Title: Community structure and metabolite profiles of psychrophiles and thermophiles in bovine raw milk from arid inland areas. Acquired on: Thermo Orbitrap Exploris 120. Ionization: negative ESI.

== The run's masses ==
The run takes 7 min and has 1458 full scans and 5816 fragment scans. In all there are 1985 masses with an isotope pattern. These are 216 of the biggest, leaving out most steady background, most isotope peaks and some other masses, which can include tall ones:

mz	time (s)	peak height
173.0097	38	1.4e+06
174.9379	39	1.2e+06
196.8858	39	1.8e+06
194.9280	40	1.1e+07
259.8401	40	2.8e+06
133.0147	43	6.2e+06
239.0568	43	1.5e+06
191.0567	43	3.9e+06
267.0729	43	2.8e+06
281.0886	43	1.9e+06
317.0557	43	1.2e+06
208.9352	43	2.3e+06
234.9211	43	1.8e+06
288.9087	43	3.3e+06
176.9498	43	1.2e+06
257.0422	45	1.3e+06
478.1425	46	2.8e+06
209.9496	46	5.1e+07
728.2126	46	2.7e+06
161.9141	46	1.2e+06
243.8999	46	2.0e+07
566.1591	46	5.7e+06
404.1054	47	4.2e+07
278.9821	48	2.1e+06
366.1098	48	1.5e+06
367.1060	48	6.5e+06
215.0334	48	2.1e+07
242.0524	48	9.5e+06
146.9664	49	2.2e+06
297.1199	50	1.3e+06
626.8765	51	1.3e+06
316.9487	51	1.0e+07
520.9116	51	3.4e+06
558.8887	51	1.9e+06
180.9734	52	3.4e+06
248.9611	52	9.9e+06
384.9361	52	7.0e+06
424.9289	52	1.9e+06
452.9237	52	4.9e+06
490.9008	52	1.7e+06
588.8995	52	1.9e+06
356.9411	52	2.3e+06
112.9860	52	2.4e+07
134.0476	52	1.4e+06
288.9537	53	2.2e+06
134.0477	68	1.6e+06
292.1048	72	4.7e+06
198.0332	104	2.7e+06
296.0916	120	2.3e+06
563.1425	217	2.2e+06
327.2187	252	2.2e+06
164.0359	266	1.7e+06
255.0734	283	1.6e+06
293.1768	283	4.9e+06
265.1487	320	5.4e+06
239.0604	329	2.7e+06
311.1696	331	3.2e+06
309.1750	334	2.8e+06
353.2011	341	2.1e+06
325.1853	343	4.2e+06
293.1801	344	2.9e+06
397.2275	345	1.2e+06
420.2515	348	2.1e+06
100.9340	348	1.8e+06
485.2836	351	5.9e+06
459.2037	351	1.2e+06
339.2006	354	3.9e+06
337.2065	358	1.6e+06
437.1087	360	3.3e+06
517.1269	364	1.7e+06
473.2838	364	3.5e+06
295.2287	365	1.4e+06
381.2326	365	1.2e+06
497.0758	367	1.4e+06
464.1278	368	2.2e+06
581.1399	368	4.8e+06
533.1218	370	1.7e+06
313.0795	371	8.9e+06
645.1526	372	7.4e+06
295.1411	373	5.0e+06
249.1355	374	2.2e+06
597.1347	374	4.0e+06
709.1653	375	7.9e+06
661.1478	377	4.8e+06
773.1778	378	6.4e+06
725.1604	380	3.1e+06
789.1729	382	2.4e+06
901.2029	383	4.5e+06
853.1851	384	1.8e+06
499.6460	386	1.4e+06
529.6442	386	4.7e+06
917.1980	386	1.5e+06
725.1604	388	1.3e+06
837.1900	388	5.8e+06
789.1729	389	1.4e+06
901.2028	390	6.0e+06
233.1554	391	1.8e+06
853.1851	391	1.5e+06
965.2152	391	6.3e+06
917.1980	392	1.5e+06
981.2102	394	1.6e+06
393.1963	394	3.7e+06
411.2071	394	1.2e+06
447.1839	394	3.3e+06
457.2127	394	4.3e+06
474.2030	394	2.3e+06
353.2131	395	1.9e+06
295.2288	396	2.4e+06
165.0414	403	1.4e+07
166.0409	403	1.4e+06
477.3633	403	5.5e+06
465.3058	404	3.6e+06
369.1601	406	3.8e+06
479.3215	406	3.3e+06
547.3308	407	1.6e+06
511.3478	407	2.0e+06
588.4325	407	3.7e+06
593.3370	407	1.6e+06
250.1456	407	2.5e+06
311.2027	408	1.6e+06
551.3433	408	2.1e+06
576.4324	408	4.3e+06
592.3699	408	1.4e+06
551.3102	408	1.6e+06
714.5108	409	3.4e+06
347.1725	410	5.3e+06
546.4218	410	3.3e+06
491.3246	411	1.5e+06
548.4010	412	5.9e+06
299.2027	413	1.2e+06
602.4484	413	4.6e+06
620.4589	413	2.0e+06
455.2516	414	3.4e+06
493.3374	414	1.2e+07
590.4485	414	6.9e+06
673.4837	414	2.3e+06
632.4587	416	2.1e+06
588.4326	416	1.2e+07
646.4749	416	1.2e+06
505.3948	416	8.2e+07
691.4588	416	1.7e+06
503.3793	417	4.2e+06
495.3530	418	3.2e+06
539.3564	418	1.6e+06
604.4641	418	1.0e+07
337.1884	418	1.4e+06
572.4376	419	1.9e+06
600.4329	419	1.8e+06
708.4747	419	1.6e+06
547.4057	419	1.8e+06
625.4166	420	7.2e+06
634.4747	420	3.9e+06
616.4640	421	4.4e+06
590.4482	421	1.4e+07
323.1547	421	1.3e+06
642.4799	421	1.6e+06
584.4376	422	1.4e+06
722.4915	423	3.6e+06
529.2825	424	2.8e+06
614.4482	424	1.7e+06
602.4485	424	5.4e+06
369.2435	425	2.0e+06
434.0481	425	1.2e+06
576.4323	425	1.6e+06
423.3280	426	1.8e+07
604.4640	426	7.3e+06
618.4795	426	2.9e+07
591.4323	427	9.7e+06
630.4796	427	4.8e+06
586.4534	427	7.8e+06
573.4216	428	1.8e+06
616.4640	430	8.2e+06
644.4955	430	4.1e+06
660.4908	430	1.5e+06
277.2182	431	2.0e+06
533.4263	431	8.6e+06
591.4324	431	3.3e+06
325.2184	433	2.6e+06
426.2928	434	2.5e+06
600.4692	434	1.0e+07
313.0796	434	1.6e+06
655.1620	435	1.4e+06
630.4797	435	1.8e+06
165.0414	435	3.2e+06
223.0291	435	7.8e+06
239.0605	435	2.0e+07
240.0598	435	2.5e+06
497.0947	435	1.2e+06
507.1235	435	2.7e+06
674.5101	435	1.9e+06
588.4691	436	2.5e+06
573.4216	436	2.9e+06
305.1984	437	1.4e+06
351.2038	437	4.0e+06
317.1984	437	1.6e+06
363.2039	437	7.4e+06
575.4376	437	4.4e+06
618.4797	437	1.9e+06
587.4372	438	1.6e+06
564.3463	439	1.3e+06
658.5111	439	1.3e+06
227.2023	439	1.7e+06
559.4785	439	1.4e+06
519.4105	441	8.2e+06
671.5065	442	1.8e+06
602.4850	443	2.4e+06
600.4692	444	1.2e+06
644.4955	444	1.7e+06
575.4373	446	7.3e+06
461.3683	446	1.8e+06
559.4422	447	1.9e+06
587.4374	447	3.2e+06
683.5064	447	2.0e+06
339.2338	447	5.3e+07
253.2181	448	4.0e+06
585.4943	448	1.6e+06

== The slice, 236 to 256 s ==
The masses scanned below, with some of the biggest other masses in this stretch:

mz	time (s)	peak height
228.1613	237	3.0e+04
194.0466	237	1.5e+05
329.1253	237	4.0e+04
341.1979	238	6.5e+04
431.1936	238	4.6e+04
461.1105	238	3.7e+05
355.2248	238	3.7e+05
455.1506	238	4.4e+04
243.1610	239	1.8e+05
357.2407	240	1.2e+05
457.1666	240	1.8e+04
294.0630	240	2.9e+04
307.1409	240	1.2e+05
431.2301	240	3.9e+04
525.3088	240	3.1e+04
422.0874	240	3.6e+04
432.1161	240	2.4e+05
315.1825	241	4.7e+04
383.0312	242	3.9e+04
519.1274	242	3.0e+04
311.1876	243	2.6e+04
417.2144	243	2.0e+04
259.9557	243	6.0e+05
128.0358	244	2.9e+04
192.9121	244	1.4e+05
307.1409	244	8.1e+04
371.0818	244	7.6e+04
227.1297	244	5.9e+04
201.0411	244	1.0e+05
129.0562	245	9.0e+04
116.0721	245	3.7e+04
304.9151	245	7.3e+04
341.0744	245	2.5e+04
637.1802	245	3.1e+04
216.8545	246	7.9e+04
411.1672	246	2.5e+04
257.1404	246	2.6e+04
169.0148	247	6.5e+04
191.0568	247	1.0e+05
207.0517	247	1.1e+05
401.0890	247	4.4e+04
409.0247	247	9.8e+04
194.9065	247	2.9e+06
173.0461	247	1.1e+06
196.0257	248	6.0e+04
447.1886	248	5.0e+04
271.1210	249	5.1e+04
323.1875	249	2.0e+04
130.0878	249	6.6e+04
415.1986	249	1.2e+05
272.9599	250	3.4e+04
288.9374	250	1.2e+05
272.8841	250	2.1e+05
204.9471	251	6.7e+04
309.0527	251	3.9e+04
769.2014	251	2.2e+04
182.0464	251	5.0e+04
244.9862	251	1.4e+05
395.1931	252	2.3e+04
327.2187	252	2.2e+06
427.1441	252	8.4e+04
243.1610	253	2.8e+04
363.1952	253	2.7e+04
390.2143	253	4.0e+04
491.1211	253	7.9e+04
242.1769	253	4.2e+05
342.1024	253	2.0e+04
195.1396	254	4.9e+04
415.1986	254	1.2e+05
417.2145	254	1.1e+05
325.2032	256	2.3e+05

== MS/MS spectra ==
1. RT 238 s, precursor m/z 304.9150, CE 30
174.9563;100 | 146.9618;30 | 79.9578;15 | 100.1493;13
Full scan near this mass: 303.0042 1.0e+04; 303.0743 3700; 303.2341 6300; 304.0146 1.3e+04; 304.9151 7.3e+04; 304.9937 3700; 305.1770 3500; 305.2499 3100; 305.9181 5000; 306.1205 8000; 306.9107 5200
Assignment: Reads as inorganic or metal-containing ion. This scan alone may not settle the call. Confidence 0.78.

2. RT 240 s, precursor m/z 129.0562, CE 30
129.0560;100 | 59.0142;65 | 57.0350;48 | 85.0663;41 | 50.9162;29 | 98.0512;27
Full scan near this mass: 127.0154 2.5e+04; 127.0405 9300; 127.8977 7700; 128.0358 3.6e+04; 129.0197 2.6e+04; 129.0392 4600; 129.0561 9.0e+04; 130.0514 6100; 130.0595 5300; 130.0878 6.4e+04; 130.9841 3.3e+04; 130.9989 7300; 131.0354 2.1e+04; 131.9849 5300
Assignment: Ion formula C6H9O3-; adduct and structure open. Confidence 1.00.
Peaks: 129.0560 = C6H9O3- (precursor) | 85.0663 = C5H9O- loss of CO2 | 59.0142 = C2H3O2- loss of C4H6O | 57.0350 = C3H5O- loss of C3H4O2

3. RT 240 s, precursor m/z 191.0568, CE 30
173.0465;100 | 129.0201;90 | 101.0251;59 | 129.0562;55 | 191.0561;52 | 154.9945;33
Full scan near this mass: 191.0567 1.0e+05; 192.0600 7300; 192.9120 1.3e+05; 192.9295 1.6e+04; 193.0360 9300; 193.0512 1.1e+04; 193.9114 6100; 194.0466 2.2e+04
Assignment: Ion formula C7H11O6-; adduct and structure open. Confidence 1.00.
Peaks: 191.0561 = C7H11O6- (precursor) | 173.0465 = C7H9O5- loss of H2O | 129.0562 = C6H9O3- loss of CH2O3 | 129.0201 = C5H5O4- loss of C2H6O2 | 101.0251 = C4H5O3- loss of C3H6O3

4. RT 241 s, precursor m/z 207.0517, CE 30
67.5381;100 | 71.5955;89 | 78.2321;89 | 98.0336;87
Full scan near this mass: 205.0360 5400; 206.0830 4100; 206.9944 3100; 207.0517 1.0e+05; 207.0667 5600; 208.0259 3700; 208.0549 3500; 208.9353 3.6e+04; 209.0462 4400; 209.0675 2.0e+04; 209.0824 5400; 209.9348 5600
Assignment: Ion formula C7H11O7-; adduct and structure open. This scan alone may not settle the call. Some main peaks are unassigned, so the spectrum may be mixed.

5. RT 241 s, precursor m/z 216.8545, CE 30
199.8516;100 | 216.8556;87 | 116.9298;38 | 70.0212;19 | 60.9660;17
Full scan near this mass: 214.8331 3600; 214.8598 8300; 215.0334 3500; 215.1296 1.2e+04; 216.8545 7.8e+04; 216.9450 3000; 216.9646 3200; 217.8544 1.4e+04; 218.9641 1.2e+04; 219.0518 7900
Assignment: Reads as inorganic or metal-containing ion. Confidence 0.65.

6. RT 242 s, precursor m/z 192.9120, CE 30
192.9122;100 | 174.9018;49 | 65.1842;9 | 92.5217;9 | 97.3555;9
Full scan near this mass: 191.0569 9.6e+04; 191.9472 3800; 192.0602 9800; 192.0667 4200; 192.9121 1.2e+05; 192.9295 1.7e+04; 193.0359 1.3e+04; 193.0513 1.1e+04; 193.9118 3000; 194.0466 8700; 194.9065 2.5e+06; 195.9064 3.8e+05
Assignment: Reads as inorganic or metal-containing ion. This scan alone may not settle the call. Confidence 0.78.

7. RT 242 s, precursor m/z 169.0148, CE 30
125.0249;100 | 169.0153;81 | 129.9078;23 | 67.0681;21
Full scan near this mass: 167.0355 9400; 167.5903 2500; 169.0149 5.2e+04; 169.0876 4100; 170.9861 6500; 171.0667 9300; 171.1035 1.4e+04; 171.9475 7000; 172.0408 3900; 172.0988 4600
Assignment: Ion C7H5O5-, likely [M-H]- of C7H6O5; structure open. Confidence 0.92.
Peaks: 169.0153 = C7H5O5- (precursor) | 125.0249 = C6H5O3- loss of CO2

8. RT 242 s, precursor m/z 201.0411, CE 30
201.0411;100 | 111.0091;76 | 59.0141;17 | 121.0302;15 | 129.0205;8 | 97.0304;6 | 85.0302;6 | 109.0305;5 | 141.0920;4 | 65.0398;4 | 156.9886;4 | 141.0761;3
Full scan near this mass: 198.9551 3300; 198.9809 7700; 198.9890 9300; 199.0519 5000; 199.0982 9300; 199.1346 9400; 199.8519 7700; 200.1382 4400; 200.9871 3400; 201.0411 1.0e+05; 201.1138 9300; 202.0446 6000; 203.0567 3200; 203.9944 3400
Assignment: Ion formula C8H9O6-; adduct and structure open. Confidence 1.00.
Peaks: 201.0411 = C8H9O6- (precursor) | 129.0205 = C5H5O4- loss of C3H4O2 | 121.0302 = C7H5O2- loss of CH4O4 | 111.0091 = C5H3O3- loss of C3H6O3 | 109.0305 = C6H5O2- loss of C2H4O4 | 97.0304 = C5H5O2- | 85.0302 = C4H5O2- | 65.0398 = C5H5- | 59.0141 = C2H3O2-

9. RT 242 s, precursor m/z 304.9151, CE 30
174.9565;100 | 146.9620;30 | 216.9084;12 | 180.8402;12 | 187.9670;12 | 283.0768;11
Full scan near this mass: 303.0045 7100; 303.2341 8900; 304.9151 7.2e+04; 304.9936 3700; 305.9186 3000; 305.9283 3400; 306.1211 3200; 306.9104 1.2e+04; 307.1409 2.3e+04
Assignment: Reads as inorganic or metal-containing ion. Confidence 0.65.

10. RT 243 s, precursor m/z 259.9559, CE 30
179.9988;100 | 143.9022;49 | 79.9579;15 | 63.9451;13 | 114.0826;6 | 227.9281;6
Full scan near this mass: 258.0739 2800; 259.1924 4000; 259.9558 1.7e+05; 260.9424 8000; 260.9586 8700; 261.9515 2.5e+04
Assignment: Reads as inorganic or metal-containing ion. Confidence 0.80.

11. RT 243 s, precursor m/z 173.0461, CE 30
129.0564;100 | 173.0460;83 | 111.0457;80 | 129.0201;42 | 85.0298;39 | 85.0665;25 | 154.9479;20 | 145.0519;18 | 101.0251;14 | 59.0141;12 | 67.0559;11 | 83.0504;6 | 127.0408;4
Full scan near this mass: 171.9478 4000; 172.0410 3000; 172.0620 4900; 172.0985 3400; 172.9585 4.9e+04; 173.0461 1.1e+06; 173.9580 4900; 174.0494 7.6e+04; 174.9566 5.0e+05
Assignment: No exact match. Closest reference: 3-Hydroxyglutaric acid, O=C(O)CC(O)CC(=O)O ([M-H]- 147.0299), shifted by +26.0157 (+C2H2). So [M-H]- of C7H10O5. The scaffold is a hypothesis.
Peaks: 173.0460 = C7H9O5- (precursor) | 129.0564 = C6H9O3- loss of CO2 | 129.0201 = C5H5O4- loss of C2H4O | 127.0408 = C6H7O3- loss of CH2O2 | 111.0457 = C6H7O2- loss of CH2O3 | 101.0251 = C4H5O3- loss of C3H4O2 | 85.0298 = C4H5O2- loss of C3H4O3 | 83.0504 = C5H7O- loss of C2H2O4 | 67.0559 = C5H7- | 59.0141 = C2H3O2-

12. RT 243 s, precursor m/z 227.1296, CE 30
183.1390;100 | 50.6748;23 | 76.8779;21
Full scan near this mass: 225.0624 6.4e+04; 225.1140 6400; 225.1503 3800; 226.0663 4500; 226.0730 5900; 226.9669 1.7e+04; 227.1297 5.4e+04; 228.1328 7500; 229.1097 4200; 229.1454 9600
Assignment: Ion C12H19O4-, likely [M-H]- of C12H20O4; structure open. This scan alone may not settle the call. Confidence 0.79.
Peaks: 183.1390 = C11H19O2- loss of CO2

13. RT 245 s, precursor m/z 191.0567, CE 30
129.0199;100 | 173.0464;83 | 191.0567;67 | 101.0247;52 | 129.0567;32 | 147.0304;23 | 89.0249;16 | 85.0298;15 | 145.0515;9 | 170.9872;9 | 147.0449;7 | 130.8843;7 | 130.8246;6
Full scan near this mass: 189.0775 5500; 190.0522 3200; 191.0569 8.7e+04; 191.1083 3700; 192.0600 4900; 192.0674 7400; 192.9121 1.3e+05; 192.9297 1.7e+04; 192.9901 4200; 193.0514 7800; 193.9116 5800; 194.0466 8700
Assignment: Ion formula C7H11O6-; adduct and structure open. Confidence 1.00.
Peaks: 191.0567 = C7H11O6- (precursor) | 173.0464 = C7H9O5- loss of H2O | 147.0304 = C5H7O5- loss of C2H4O | 145.0515 = C6H9O4- loss of CH2O2 | 129.0567 = C6H9O3- loss of CH2O3 | 129.0199 = C5H5O4- loss of C2H6O2 | 101.0247 = C4H5O3- loss of C3H6O3 | 89.0249 = C3H5O3- | 85.0298 = C4H5O2-

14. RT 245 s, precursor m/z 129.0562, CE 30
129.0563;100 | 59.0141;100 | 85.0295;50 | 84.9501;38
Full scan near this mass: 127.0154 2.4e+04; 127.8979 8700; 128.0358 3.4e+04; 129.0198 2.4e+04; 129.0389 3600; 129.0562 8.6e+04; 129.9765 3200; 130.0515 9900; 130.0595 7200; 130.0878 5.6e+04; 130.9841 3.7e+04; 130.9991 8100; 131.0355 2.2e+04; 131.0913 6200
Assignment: Ion formula C6H9O3-; adduct and structure open. Confidence 1.00.
Peaks: 129.0563 = C6H9O3- (precursor) | 85.0295 = C4H5O2- loss of C2H4O | 59.0141 = C2H3O2- loss of C4H6O

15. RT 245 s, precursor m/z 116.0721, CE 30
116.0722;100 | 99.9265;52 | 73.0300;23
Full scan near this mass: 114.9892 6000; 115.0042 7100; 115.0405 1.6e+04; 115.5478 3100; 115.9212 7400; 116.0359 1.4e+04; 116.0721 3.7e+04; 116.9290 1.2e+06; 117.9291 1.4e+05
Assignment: Ion formula C5H10NO2-; adduct and structure open. This scan alone may not settle the call.

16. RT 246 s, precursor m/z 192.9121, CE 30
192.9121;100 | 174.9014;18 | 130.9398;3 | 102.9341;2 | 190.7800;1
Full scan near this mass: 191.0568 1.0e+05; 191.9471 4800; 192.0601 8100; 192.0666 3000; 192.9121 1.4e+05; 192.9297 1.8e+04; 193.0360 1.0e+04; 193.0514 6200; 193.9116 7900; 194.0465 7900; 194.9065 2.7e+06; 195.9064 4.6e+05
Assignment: Reads as inorganic or metal-containing ion. Confidence 0.80.

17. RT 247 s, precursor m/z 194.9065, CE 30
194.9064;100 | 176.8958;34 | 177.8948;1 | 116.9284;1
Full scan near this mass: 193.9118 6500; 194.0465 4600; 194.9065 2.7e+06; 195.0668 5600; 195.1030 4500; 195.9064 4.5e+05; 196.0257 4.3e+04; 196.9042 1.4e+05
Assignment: Reads as inorganic or metal-containing ion. Confidence 0.80.

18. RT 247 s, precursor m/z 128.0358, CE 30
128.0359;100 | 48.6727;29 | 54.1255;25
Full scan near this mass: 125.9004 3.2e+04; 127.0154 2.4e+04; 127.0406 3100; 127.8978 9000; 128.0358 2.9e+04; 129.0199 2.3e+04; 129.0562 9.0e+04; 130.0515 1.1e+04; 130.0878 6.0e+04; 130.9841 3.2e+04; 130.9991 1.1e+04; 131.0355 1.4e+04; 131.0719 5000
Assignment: Ion formula C5H6NO3-; adduct and structure open. This scan alone may not settle the call.

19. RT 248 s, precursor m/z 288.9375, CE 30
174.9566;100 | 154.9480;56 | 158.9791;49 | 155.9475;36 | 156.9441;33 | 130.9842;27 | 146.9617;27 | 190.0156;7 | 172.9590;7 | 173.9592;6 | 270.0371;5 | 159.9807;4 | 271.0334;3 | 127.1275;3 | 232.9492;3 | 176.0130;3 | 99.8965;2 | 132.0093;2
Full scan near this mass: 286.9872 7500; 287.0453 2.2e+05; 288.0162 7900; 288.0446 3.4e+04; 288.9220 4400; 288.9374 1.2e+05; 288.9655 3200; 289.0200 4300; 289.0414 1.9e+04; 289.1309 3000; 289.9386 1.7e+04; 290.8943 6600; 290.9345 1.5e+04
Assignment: Reads as inorganic or metal-containing ion. Confidence 0.80.

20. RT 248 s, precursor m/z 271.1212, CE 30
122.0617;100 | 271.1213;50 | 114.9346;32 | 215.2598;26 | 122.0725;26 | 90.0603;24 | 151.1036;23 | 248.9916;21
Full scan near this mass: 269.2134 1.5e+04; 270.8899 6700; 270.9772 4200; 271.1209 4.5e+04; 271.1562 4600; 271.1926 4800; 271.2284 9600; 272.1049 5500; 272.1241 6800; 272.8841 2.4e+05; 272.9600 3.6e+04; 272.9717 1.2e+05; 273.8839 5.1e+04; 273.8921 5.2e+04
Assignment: No confident match or formula.

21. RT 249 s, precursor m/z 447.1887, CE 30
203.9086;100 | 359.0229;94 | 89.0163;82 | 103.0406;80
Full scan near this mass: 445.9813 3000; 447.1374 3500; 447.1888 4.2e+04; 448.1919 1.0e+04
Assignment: Best ion formula, uncertain: C20H31O11-. This scan alone may not settle the call. Some main peaks are unassigned, so the spectrum may be mixed.

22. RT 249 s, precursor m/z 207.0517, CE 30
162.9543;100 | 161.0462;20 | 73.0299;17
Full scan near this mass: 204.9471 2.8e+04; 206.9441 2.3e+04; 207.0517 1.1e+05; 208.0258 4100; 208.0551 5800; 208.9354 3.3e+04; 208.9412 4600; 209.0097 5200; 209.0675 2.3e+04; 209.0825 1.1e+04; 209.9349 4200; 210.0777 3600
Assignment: Ion formula C7H11O7-; adduct and structure open. Some main peaks are unassigned, so the spectrum may be mixed.

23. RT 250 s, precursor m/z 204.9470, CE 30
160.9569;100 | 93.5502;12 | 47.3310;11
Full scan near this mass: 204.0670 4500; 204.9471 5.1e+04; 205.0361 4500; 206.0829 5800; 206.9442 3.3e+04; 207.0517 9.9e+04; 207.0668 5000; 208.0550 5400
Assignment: Ion C7H3Cl2O3-, likely [M-H]- of C7H4Cl2O3; structure open. Confidence 0.91. Likely class: Benzene and substituted derivatives. This scan alone may not settle the call.
Chance of each structure for C7H4Cl2O3 [M-H]-: 3,5-Dichlorosalicylic acid, O=C(O)c1cc(Cl)cc(Cl)c1O: 0.32 | 3,5-Dichloro-4-hydroxybenzoic acid, O=C(O)c1cc(Cl)c(O)c(Cl)c1: 0.12 | none of these: 0.56
Peaks: 160.9569 = C6H3Cl2O- loss of CO2

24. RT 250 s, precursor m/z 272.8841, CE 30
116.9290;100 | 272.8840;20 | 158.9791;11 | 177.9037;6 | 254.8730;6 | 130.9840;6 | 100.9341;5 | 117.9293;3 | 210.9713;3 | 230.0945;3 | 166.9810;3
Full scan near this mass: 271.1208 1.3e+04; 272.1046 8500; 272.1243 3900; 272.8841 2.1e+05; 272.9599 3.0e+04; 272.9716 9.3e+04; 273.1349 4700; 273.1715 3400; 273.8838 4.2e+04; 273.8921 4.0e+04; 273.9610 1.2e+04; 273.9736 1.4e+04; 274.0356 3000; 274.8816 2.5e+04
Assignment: Reads as inorganic or metal-containing ion. Confidence 0.80.

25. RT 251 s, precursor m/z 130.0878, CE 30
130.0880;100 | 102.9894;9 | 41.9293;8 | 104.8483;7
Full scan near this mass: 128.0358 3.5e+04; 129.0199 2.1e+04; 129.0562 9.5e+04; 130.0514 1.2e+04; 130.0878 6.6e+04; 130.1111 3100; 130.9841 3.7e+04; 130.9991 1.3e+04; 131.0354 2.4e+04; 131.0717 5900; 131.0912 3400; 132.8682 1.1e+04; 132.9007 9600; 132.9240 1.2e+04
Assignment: Ion formula C6H12NO2-; adduct and structure open.

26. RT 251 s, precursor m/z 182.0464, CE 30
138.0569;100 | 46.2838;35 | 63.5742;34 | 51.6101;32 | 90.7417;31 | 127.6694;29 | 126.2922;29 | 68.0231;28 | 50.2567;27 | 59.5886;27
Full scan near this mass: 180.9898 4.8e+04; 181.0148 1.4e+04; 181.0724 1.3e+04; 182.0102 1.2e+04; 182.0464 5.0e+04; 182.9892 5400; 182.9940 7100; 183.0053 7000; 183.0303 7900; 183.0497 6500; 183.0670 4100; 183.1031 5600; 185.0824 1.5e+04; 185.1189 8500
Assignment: Ion formula C8H8NO4-; adduct and structure open. This scan alone may not settle the call. Some main peaks are unassigned, so the spectrum may be mixed.

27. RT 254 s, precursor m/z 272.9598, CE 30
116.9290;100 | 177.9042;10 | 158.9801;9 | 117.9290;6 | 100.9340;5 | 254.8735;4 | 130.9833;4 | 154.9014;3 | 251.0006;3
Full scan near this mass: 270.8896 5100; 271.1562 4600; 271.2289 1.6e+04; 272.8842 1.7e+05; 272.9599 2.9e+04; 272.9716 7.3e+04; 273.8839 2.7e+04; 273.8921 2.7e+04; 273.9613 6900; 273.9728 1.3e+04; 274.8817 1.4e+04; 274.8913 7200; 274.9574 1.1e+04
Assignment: Reads as inorganic or metal-containing ion. Confidence 0.80. The spectrum may be mixed.

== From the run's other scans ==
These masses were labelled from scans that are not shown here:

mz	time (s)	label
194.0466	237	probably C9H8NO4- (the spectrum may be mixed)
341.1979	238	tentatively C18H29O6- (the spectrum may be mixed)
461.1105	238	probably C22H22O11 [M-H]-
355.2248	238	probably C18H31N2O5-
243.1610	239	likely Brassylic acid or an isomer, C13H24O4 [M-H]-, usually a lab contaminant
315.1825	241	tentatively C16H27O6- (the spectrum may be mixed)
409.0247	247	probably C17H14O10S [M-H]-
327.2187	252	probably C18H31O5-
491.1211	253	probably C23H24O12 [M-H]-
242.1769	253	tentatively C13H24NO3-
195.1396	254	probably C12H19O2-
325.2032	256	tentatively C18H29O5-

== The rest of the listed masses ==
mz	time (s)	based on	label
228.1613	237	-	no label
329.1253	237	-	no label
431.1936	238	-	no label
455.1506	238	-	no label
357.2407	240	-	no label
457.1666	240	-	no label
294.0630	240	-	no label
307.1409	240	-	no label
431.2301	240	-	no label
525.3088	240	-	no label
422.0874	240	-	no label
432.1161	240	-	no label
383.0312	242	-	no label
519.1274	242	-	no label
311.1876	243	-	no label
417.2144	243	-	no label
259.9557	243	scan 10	probably an inorganic or metal-containing ion
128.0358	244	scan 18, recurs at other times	probably C5H6NO3- (perhaps background, or a peak's tail)
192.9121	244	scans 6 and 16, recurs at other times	probably an inorganic or metal-containing ion (perhaps background, or a peak's tail)
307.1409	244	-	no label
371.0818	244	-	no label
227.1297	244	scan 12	probably C12H20O4 [M-H]-
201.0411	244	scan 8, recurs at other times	C8H9O6- (perhaps background, or a peak's tail)
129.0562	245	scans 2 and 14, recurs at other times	C6H9O3- (perhaps background, or a peak's tail)
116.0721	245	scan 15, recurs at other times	probably C5H10NO2- (perhaps background, or a peak's tail)
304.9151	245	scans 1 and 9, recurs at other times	probably an inorganic or metal-containing ion (perhaps background, or a peak's tail)
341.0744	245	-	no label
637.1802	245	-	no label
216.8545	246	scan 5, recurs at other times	probably an inorganic or metal-containing ion (perhaps background, or a peak's tail)
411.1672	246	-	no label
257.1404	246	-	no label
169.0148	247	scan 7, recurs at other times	probably C7H6O5 [M-H]- (perhaps background, or a peak's tail)
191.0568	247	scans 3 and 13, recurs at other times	C7H11O6- (perhaps background, or a peak's tail)
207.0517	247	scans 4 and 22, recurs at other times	probably C7H11O7- (the spectrum may be mixed) (perhaps background, or a peak's tail)
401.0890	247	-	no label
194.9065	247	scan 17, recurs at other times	probably an inorganic or metal-containing ion (perhaps background, or a peak's tail)
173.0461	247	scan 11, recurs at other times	probably C7H10O5 [M-H]- (perhaps background, or a peak's tail)
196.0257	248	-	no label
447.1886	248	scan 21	tentatively C20H31O11- (the spectrum may be mixed)
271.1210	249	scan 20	no label
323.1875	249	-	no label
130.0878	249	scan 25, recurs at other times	probably C6H12NO2- (perhaps background, or a peak's tail)
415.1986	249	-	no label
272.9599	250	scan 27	probably an inorganic or metal-containing ion
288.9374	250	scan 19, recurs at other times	probably an inorganic or metal-containing ion (perhaps background, or a peak's tail)
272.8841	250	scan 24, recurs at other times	probably an inorganic or metal-containing ion (perhaps background, or a peak's tail)
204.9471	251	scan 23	probably C7H4Cl2O3 [M-H]-
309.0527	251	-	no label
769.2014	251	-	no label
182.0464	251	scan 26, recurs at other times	probably C8H8NO4- (the spectrum may be mixed) (perhaps background, or a peak's tail)
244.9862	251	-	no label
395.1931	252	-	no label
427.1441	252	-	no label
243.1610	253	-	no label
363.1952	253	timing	probably [M+Cl]- of the molecule that gives 327.2187 (C18H32O5)
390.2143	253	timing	probably [M+NO3]- of the molecule that gives 327.2187 (C18H32O5)
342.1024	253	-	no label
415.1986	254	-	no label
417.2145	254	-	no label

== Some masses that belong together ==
- At 252 s, 3 masses probably come from one molecule, C18H32O5: 327.2187 [M-H]-, 363.1952 [M+Cl]- and 390.2143 [M+NO3]-.